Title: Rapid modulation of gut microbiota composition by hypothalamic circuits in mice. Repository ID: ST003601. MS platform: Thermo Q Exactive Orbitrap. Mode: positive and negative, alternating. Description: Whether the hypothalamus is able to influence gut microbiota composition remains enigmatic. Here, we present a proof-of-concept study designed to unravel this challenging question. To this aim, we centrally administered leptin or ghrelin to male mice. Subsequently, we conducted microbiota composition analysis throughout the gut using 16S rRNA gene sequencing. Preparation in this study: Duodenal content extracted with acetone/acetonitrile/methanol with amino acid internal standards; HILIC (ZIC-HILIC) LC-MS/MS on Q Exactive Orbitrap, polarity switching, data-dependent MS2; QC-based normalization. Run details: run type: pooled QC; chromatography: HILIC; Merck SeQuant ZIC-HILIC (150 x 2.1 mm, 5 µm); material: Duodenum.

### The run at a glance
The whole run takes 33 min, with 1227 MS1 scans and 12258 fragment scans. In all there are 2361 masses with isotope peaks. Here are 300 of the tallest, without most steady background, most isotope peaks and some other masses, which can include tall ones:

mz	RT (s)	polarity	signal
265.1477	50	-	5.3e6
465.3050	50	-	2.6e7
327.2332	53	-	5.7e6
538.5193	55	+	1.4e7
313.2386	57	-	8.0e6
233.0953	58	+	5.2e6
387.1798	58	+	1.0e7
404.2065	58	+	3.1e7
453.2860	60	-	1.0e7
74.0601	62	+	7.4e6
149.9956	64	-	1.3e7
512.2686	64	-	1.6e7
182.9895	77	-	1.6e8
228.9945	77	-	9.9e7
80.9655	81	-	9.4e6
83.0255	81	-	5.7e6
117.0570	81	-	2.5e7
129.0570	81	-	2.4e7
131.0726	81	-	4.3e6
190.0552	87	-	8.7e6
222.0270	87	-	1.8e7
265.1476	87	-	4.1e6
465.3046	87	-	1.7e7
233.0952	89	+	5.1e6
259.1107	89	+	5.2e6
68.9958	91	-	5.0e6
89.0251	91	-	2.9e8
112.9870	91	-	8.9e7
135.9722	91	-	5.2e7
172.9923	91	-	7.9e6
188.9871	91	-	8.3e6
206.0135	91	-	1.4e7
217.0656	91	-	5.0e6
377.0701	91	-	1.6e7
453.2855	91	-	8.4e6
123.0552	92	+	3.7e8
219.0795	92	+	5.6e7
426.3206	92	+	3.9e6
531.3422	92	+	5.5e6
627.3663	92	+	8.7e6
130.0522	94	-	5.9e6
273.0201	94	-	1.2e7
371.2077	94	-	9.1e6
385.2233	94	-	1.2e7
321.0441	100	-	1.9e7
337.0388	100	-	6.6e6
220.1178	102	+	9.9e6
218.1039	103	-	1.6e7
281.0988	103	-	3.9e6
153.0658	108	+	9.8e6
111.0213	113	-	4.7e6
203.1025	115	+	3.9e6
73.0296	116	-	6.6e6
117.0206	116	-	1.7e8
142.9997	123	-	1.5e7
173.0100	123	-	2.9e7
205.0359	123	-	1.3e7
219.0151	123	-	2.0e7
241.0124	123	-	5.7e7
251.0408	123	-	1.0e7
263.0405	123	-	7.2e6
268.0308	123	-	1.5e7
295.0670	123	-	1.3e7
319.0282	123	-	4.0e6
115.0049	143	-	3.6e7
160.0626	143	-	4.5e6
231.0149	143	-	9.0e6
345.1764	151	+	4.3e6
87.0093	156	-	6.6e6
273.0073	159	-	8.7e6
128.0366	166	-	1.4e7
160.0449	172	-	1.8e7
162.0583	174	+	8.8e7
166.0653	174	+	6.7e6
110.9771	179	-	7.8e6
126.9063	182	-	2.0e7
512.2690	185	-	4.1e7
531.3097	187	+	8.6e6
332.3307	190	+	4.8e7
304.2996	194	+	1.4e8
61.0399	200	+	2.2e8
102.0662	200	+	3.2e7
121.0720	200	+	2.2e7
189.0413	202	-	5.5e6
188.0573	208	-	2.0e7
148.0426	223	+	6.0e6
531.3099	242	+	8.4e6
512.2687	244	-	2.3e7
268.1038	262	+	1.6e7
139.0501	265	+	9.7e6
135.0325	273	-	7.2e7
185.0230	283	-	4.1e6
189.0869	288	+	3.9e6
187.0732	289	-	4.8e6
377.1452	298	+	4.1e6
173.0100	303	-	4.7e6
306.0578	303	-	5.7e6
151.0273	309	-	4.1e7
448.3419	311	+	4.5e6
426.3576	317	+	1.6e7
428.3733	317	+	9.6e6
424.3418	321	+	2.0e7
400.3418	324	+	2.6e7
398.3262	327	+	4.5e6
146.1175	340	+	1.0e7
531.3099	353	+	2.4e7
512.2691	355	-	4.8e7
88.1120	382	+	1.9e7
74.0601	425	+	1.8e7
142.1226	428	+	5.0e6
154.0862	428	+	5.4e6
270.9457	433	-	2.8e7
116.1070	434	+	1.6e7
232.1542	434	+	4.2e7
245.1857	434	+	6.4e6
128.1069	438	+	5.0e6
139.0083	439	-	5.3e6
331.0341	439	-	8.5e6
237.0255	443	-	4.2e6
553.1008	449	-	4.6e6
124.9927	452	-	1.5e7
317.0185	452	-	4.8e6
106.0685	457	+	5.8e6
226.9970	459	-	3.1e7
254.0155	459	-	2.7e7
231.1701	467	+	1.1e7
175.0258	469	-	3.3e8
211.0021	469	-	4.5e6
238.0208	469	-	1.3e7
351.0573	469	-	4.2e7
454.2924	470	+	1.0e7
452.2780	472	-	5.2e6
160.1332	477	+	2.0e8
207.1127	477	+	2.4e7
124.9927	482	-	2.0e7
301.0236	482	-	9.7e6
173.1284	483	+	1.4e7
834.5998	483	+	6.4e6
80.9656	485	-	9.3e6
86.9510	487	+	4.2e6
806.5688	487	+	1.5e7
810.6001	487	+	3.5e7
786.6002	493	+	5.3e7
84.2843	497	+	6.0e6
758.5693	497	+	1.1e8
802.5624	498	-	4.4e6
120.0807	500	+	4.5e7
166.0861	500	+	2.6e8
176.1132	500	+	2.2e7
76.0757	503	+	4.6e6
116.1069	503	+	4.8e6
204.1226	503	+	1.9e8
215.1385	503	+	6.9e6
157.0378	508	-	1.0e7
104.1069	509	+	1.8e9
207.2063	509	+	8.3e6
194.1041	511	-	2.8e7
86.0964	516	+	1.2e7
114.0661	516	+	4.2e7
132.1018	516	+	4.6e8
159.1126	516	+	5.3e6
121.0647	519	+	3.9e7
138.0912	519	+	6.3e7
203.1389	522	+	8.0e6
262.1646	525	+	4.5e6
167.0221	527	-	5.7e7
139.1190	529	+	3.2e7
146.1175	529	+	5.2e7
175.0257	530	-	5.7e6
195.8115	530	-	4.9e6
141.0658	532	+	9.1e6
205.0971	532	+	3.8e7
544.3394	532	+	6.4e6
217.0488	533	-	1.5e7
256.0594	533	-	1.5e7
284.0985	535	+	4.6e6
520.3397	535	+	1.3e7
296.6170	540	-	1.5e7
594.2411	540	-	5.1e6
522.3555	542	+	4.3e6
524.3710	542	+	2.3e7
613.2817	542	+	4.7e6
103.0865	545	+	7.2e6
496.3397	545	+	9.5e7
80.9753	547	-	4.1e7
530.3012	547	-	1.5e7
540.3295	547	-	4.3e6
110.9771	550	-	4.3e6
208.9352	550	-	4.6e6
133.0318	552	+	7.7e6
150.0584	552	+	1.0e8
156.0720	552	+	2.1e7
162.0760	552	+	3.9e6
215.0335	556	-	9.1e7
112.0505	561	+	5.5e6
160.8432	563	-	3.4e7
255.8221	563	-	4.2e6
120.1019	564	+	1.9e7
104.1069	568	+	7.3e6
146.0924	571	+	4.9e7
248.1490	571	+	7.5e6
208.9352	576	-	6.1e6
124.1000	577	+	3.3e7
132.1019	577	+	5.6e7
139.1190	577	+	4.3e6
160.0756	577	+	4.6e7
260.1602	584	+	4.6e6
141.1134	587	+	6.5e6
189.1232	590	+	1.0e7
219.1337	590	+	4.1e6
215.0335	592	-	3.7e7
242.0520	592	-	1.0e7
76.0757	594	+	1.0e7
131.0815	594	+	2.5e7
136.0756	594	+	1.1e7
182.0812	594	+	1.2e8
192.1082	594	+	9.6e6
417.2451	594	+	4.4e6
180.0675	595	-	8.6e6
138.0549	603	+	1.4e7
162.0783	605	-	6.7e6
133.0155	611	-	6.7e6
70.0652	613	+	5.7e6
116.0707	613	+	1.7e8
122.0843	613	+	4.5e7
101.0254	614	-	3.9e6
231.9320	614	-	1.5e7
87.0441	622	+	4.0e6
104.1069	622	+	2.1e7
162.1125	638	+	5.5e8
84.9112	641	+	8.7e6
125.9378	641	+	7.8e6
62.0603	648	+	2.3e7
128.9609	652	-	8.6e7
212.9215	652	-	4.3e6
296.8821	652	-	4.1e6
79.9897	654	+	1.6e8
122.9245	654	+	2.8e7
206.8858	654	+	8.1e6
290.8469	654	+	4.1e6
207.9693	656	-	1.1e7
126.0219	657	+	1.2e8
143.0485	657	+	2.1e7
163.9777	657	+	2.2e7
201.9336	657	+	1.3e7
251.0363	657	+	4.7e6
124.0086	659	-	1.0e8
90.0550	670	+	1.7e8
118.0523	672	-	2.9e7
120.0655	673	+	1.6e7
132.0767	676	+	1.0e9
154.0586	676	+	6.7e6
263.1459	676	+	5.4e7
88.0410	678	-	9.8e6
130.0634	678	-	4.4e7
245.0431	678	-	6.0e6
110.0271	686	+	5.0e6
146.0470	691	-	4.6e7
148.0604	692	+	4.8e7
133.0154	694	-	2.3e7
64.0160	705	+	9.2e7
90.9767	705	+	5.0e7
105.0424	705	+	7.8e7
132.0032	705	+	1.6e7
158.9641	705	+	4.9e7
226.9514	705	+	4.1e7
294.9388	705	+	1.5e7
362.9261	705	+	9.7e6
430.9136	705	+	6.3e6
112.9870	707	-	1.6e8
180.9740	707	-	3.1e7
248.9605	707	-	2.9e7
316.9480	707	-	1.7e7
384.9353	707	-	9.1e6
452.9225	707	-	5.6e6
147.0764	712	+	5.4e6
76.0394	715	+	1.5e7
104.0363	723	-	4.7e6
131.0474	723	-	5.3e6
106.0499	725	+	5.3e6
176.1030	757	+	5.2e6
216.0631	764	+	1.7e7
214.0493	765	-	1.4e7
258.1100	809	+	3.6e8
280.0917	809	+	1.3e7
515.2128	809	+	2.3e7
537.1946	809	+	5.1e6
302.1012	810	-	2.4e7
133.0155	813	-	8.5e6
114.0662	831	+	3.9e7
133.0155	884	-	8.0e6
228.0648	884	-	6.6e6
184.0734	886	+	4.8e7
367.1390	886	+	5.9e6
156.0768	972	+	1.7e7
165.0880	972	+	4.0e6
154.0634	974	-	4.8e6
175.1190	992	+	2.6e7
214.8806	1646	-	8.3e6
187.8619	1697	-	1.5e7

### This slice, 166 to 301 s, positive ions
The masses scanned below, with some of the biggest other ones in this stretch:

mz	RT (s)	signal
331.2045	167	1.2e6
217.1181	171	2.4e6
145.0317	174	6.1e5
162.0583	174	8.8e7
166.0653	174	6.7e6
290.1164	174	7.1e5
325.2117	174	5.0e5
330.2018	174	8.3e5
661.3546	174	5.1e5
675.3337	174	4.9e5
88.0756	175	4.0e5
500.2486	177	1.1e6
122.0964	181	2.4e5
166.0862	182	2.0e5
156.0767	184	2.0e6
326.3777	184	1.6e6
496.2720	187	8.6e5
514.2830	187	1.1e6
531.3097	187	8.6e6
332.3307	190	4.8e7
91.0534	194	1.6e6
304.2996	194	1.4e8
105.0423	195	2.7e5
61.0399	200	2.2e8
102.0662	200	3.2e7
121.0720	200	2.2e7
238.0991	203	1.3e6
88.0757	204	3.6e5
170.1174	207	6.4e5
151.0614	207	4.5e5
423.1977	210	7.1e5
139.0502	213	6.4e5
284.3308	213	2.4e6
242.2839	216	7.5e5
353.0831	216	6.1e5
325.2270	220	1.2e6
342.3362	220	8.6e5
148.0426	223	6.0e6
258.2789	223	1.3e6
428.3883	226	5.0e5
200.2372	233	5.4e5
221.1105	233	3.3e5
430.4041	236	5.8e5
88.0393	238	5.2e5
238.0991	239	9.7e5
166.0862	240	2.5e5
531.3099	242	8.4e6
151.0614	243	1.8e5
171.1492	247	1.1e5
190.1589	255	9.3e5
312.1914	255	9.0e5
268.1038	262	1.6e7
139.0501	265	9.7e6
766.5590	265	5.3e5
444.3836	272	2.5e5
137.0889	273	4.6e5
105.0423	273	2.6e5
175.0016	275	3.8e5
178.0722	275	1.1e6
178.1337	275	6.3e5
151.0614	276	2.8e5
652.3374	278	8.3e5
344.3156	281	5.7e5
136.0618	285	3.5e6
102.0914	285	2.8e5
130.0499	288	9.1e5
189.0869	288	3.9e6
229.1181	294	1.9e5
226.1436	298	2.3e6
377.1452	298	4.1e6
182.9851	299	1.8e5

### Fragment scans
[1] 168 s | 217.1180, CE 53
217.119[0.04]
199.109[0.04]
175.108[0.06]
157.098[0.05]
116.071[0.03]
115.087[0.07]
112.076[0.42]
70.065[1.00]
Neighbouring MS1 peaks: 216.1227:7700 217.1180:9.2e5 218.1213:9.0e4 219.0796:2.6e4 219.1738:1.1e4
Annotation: 2,5-Bis(acetylamino)pentanoic acid, C9H16N2O4, [M+H]+, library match (level 2). SMILES CC(=O)NCCCC(NC(C)=O)C(=O)O A positional isomer or stereoisomer could give the same spectrum. Compound class: Organic acids and derivatives > Carboxylic acids and derivatives.
Annotated peaks: m/z 217.119 C9H17N2O4+ precursor | m/z 175.108 C7H15N2O3+ (loss of C2H2O) | m/z 157.098 C7H13N2O2+ (loss of C2H4O2) | m/z 116.071 C5H10NO2+ | m/z 115.087 C5H11N2O+ | m/z 112.076 C6H10NO+ | m/z 70.065 C4H8N+

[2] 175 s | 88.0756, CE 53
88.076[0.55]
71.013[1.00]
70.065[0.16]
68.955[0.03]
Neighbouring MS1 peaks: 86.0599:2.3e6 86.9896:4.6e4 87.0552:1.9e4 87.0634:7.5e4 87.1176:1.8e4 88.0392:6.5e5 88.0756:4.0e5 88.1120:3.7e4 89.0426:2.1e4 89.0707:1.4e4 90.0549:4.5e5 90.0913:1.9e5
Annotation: Likely formula C4H9NO ([M+H]+, ion C4H10NO+). Much of the strong signal is not assigned to this ion. The spectrum may be mixed.

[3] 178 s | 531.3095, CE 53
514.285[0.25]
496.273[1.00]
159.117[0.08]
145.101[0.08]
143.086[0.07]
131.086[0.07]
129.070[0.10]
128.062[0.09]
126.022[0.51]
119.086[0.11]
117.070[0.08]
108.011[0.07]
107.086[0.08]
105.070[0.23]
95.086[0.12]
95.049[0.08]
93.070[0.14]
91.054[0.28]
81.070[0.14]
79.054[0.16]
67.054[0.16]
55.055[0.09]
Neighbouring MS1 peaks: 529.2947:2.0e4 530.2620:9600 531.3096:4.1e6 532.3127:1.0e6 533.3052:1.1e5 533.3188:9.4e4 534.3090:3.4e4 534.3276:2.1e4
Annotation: Tentative composition C26H47N2O7S+. Another ion of the same compound would help confirm this. Confidence 0.75.
Annotated peaks: m/z 514.285 C26H44NO7S+ (loss of NH3) | m/z 496.273 C26H42NO6S+ (loss of H2O + NH3) | m/z 159.117 C12H15+ | m/z 145.101 C11H13+ | m/z 143.086 C11H11+ | m/z 131.086 C10H11+ | m/z 129.070 C10H9+ | m/z 126.022 C2H8NO3S+ | m/z 119.086 C9H11+ | m/z 117.070 C9H9+ | m/z 108.011 C2H6NO2S+ | m/z 107.086 C8H11+ | m/z 105.070 C8H9+ | m/z 95.086 C7H11+ | m/z 95.049 C6H7O+ | m/z 93.070 C7H9+ | m/z 91.054 C7H7+ | m/z 81.070 C6H9+ | m/z 79.054 C6H7+ | m/z 67.054 C5H7+ | m/z 55.055 C4H7+

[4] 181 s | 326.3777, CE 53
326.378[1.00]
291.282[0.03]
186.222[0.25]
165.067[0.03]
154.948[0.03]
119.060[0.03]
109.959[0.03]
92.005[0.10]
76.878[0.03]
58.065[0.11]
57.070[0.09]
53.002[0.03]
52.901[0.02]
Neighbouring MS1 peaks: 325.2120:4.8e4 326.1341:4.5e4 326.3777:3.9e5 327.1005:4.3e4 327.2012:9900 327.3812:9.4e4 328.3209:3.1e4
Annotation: [M]+ of C22H48N; a weak lead is Didecyl-dimethylammonium, CCCCCCCCCC[N+](C)(C)CCCCCCCCCC or something close to it. Confidence 0.67. Class: Organonitrogen compounds. A better scan would help confirm this.
Annotated peaks: m/z 326.378 C22H48N+ precursor | m/z 186.222 C12H28N+ | m/z 58.065 C3H8N+ | m/z 57.070 C4H9+

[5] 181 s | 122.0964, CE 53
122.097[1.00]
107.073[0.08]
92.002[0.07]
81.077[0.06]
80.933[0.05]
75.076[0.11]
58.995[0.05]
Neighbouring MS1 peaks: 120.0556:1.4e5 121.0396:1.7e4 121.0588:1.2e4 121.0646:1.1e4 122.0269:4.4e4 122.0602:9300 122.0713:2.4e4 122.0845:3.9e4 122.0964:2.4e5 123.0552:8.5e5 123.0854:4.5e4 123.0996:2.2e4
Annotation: Tentative composition C8H12N+.

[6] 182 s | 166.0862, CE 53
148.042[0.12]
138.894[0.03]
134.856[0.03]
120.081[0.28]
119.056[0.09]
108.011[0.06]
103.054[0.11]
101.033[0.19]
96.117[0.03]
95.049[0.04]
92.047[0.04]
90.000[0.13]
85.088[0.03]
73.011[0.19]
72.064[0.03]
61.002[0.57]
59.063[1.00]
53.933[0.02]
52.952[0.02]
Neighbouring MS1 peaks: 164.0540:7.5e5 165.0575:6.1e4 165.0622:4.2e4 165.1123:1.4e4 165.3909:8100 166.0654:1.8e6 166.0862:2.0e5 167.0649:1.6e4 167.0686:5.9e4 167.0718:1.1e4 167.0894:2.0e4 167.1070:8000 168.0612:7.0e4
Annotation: Likely formula C9H11NO2 ([M+H]+, ion C9H12NO2+). Much of the strong signal is not assigned to this ion. The spectrum may be mixed.

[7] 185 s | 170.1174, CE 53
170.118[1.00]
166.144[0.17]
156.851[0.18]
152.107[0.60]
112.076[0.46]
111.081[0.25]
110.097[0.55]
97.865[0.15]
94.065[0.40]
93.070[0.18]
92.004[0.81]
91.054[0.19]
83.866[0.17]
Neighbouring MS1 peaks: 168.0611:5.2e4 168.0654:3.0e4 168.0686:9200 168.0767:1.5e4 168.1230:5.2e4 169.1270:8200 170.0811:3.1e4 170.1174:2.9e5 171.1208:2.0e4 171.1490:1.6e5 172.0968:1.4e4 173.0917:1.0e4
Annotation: Tentative composition C9H16NO2+. Confidence 0.89.
Annotated peaks: m/z 170.118 C9H16NO2+ precursor | m/z 152.107 C9H14NO+ (loss of H2O) | m/z 112.076 C6H10NO+ (loss of C3H6O) | m/z 111.081 C7H11O+ (loss of C2H5NO) | m/z 110.097 C7H12N+ (loss of C2H4O2) | m/z 94.065 C6H8N+ (loss of C3H8O2) | m/z 93.070 C7H9+ (loss of C2H7NO2) | m/z 91.054 C7H7+

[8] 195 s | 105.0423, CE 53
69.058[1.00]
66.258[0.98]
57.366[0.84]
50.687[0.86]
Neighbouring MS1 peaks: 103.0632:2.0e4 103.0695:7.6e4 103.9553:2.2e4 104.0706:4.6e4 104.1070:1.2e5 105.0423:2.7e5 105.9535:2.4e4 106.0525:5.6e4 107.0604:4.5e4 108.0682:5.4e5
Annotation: Tentative composition C4H6N2Na+. Another ion of the same compound would help confirm this. Much of the strong signal is not assigned to this ion.

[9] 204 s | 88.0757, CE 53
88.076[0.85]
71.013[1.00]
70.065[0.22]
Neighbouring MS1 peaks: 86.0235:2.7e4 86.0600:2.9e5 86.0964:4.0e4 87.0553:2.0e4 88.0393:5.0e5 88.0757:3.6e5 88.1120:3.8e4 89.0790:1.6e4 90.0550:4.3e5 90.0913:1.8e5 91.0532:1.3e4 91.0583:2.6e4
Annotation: Likely formula C4H9NO ([M+H]+, ion C4H10NO+). The spectrum may be mixed.

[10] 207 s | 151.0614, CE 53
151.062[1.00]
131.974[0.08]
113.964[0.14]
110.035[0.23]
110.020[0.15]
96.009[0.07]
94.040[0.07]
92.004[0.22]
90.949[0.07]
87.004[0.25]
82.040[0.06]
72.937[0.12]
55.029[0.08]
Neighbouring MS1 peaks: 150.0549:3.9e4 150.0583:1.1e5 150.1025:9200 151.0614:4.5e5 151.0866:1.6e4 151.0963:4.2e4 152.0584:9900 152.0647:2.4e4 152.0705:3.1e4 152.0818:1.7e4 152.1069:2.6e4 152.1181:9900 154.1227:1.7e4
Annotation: Ion formula C6H7N4O+; adduct and structure open. A better scan would help confirm this.

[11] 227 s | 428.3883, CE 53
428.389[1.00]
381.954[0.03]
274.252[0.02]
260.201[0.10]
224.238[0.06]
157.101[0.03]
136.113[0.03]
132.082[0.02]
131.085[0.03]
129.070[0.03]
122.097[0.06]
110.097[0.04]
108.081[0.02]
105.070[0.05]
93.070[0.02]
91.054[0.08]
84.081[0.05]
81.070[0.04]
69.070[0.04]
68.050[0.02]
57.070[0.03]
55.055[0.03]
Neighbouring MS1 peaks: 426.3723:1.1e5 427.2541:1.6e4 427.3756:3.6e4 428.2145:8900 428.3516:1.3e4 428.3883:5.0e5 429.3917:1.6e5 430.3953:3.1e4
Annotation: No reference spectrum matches. Candidate ion formulas, none certain: C29H50NO+ 0.84. If right, neutral C29H49NO, [M+H]+. If C29H50NO+: assigned product ions: 260.201 C17H26NO+, 224.238 C15H30N+, 157.101 C12H13+, 136.113 C9H14N+, 132.082 C9H10N+, 131.085 C10H11+, 129.070 C10H9+, 122.097 C8H12N+, 110.097 C7H12N+, 108.081 C7H10N+, 105.070 C8H9+, 93.070 C7H9+, 91.054 C7H7+, 84.081 C5H10N+, 81.070 C6H9+, 69.070 C5H9+, 68.050 C4H6N+, 57.070 C4H9+, 55.055 C4H7+.

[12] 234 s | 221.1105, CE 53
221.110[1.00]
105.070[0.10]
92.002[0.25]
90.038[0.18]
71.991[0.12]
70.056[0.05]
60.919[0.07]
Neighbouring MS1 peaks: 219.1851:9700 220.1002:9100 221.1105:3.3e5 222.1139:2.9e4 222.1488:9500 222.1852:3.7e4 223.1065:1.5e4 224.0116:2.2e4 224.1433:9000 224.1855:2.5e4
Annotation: Tentative composition C12H17N2S+. Confidence 0.79.
Annotated peaks: m/z 221.110 C12H17N2S+ precursor | m/z 105.070 C8H9+ | m/z 90.038 C3H8NS+ | m/z 71.991 C2H2NS+

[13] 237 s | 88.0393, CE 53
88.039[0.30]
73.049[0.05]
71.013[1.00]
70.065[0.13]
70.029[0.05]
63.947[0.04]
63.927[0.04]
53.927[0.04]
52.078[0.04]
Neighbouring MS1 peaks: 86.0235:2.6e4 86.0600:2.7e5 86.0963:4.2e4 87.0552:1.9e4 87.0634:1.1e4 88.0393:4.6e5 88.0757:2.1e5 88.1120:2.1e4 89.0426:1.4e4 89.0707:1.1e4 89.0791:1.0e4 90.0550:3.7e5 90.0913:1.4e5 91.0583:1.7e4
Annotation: Ion formula C3H6NO2+; adduct and structure open. A better scan would help confirm this. Confidence 0.98.
Annotated peaks: m/z 88.039 C3H6NO2+ precursor | m/z 71.013 C3H3O2+ (loss of NH3) | m/z 70.029 C3H4NO+ (loss of H2O)

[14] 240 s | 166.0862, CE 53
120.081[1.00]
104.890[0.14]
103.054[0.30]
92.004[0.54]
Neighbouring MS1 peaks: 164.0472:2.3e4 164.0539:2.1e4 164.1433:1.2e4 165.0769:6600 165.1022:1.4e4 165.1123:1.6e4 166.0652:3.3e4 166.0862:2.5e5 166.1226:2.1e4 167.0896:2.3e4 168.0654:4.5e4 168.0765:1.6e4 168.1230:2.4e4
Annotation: Likely formula C9H11NO2 ([M+H]+, ion C9H12NO2+). Confidence 0.88.
Annotated peaks: m/z 120.081 C8H10N+ (loss of CH2O2) | m/z 103.054 C8H7+ (loss of CH5NO2)
Chance of each structure for C9H11NO2 [M+H]+: Phenylalanine, NC(Cc1ccccc1)C(=O)O: 34% | other: 66%

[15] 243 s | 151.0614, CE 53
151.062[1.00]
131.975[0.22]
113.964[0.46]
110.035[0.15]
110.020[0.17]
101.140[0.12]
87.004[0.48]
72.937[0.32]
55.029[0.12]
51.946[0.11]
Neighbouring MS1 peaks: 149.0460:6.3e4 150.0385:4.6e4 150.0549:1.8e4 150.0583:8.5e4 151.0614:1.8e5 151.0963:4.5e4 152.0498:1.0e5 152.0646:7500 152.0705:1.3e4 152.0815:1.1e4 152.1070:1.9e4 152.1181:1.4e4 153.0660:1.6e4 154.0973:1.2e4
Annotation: Ion formula C6H7N4O+; adduct and structure open. A better scan would help confirm this. Much of the strong signal is not assigned to this ion.

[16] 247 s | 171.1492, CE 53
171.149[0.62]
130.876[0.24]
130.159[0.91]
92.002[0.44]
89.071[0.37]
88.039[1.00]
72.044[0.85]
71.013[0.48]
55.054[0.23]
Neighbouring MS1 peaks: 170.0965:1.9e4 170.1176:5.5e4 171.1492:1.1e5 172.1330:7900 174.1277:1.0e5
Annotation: Tentative composition C9H19N2O+. This spectrum alone may not be enough to confirm it. Much of the strong signal is not assigned to this ion.

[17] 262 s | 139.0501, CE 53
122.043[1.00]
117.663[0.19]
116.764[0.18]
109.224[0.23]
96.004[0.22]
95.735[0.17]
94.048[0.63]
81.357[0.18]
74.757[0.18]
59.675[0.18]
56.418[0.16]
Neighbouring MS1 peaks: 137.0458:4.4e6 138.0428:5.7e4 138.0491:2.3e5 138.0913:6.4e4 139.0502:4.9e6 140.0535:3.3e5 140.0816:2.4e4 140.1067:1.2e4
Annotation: Likely formula C6H6N2O2 ([M+H]+, ion C6H7N2O2+). Much of the strong signal is not assigned to this ion.

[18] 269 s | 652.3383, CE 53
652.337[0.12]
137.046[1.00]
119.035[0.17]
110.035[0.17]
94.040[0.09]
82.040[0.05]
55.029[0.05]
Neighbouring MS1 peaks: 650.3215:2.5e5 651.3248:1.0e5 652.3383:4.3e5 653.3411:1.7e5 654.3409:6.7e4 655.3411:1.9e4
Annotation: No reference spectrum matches. Formula: undetermined. Low-mass fragments fit 137.046 C5H5N4O+, 119.035 C5H3N4+, 110.035 C4H4N3O+, 94.040 C4H4N3+, 55.029 C2H3N2+.

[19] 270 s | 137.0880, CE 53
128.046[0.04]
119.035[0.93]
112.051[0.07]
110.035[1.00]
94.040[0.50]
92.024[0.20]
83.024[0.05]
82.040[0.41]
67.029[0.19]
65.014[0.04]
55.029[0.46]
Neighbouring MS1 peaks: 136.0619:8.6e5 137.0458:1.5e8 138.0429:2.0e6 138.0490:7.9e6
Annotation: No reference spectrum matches. Formula: undetermined. The spectrum may be mixed.

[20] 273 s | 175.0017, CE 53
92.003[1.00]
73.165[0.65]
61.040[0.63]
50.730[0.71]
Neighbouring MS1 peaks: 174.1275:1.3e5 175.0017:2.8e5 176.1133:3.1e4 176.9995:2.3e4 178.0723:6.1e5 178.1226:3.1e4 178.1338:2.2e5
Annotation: Ion formula C5H4KN4O+; adduct and structure open. Another ion of the same compound would help confirm this. Much of the strong signal is not assigned to this ion.

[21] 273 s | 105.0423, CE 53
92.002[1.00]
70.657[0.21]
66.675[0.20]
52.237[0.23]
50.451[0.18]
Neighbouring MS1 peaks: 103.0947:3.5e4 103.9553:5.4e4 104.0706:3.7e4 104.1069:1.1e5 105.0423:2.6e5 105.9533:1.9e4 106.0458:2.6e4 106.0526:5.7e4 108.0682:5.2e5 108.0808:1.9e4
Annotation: Ion formula C4H6N2Na+; adduct and structure open. Another ion of the same compound would help confirm this. Much of the strong signal is not assigned to this ion.

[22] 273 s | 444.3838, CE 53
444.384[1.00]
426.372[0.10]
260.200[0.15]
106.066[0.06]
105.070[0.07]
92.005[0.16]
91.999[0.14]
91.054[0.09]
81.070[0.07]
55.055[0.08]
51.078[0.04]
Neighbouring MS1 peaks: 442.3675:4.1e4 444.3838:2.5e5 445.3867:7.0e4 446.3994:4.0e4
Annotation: Ion formula C29H50NO2+; adduct and structure open. A better scan would help confirm this.

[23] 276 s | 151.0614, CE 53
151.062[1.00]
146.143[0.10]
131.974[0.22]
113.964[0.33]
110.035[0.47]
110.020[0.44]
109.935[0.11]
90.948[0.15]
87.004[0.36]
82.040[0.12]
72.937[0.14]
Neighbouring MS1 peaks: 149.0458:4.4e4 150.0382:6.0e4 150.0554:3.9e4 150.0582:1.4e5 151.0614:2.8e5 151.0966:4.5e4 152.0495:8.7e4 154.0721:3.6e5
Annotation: Ion formula C6H7N4O+; adduct and structure open. A better scan would help confirm this. Much of the strong signal is not assigned to this ion.

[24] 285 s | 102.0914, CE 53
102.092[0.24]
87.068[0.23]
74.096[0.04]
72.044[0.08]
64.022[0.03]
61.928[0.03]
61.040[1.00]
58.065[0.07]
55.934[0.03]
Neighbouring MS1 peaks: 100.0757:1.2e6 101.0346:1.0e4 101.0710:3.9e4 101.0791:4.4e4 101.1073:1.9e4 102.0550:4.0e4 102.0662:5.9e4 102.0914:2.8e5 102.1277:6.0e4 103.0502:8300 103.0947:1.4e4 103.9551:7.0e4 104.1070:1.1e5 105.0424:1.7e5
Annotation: Ion formula C5H12NO+; adduct and structure open. Much of the strong signal is not assigned to this ion.

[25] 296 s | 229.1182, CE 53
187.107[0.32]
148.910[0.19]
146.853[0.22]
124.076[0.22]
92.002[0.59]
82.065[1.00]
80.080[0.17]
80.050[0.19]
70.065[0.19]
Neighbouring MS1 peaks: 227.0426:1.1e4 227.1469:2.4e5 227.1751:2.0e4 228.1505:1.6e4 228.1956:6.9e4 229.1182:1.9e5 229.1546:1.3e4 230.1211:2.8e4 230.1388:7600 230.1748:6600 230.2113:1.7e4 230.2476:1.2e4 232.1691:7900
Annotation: Tentative composition C10H17N2O4+. Confidence 0.71.
Annotated peaks: m/z 187.107 C8H15N2O3+ (loss of C2H2O) | m/z 124.076 C7H10NO+ | m/z 82.065 C5H8N+ | m/z 80.050 C5H6N+ | m/z 70.065 C4H8N+

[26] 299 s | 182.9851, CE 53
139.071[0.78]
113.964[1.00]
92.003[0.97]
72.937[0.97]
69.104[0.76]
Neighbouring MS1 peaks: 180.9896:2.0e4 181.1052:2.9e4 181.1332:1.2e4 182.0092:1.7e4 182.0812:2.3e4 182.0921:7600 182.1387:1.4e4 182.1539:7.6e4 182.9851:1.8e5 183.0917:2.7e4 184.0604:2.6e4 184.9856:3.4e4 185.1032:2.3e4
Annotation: Reads as inorganic or metal-containing ion. A better scan would help confirm this. Confidence 0.78.

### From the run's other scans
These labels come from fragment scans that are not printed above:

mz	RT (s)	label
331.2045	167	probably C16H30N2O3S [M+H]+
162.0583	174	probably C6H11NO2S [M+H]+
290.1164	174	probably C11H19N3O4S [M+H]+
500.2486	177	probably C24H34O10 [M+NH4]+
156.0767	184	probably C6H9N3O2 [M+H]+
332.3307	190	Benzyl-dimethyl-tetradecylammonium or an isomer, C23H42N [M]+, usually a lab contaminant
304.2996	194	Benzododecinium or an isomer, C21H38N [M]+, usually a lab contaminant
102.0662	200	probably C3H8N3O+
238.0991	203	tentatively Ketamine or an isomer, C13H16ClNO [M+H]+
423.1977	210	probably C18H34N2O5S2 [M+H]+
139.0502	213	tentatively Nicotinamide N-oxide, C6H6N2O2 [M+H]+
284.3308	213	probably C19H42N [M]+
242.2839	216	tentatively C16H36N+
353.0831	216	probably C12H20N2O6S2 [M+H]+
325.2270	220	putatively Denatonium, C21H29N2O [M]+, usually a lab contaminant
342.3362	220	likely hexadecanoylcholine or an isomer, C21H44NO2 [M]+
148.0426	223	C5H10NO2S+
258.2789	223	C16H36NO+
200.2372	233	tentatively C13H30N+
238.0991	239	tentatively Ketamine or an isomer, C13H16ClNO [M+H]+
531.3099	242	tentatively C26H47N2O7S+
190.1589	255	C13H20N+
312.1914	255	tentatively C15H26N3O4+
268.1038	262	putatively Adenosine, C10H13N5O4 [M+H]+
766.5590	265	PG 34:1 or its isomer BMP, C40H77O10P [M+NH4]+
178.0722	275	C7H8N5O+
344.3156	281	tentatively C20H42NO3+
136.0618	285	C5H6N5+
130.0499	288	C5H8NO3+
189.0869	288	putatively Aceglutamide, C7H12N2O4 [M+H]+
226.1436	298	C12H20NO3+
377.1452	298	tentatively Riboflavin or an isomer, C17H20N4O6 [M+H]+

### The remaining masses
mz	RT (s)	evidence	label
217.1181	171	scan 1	putatively 2,5-Bis(acetylamino)pentanoic acid, C9H16N2O4 [M+H]+
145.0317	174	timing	probably [M+H-NH3]+ of the molecule that gives 162.0583 (C6H11NO2S)
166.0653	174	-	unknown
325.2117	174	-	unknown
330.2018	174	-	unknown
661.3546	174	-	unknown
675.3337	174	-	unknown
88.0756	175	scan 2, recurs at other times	probably C4H9NO [M+H]+ (the spectrum may be mixed) (perhaps background, or a peak's tail)
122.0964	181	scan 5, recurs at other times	tentatively C8H12N+ (perhaps background, or a peak's tail)
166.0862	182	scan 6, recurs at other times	probably C9H11NO2 [M+H]+ (the spectrum may be mixed) (perhaps background, or a peak's tail)
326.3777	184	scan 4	tentatively Didecyl-dimethylammonium or an isomer, C22H48N [M]+, usually a lab contaminant
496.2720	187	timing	probably [M+H-H2O]+ of the molecule that gives 531.3097 (tentatively C26H43NO7S)
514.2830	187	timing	probably [M+H]+ of the molecule that gives 531.3097 (tentatively C26H43NO7S)
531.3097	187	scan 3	tentatively C26H47N2O7S+, which with 514.2830 and 496.2720 fits [M+NH4]+ of C26H43NO7S
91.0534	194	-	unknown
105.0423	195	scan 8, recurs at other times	tentatively C4H6N2Na+ (the spectrum may be mixed) (perhaps background, or a peak's tail)
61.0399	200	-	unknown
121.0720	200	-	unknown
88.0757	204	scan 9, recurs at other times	probably C4H9NO [M+H]+ (the spectrum may be mixed) (perhaps background, or a peak's tail)
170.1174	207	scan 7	tentatively C9H16NO2+
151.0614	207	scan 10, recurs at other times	probably C6H7N4O+ (perhaps background, or a peak's tail)
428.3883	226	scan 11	unknown
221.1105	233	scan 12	tentatively C12H17N2S+
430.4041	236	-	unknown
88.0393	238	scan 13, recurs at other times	probably C3H6NO2+ (perhaps background, or a peak's tail)
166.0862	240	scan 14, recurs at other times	probably C9H11NO2 [M+H]+ (perhaps background, or a peak's tail)
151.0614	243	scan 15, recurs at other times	probably C6H7N4O+ (the spectrum may be mixed) (perhaps background, or a peak's tail)
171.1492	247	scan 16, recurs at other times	tentatively C9H19N2O+ (the spectrum may be mixed) (perhaps background, or a peak's tail)
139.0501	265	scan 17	probably C6H6N2O2 [M+H]+ (the spectrum may be mixed)
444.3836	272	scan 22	probably C29H50NO2+
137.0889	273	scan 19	unknown
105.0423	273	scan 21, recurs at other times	probably C4H6N2Na+ (the spectrum may be mixed) (perhaps background, or a peak's tail)
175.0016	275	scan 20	probably C5H4KN4O+ (the spectrum may be mixed)
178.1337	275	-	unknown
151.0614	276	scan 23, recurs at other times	probably C6H7N4O+ (the spectrum may be mixed) (perhaps background, or a peak's tail)
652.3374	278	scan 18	unknown
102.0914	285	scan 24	probably C5H12NO+ (the spectrum may be mixed)
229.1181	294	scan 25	tentatively C10H17N2O4+
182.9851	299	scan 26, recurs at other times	probably an inorganic or metal-containing ion (perhaps background, or a peak's tail)

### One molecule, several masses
- At 174 s, 2 masses probably come from one molecule, C6H11NO2S: 162.0583 [M+H]+ and 145.0317 [M+H-NH3]+.
- At 187 s, 3 masses probably come from one molecule, C26H43NO7S: 531.3097 [M+NH4]+, 514.2830 [M+H]+ and 496.2720 [M+H-H2O]+.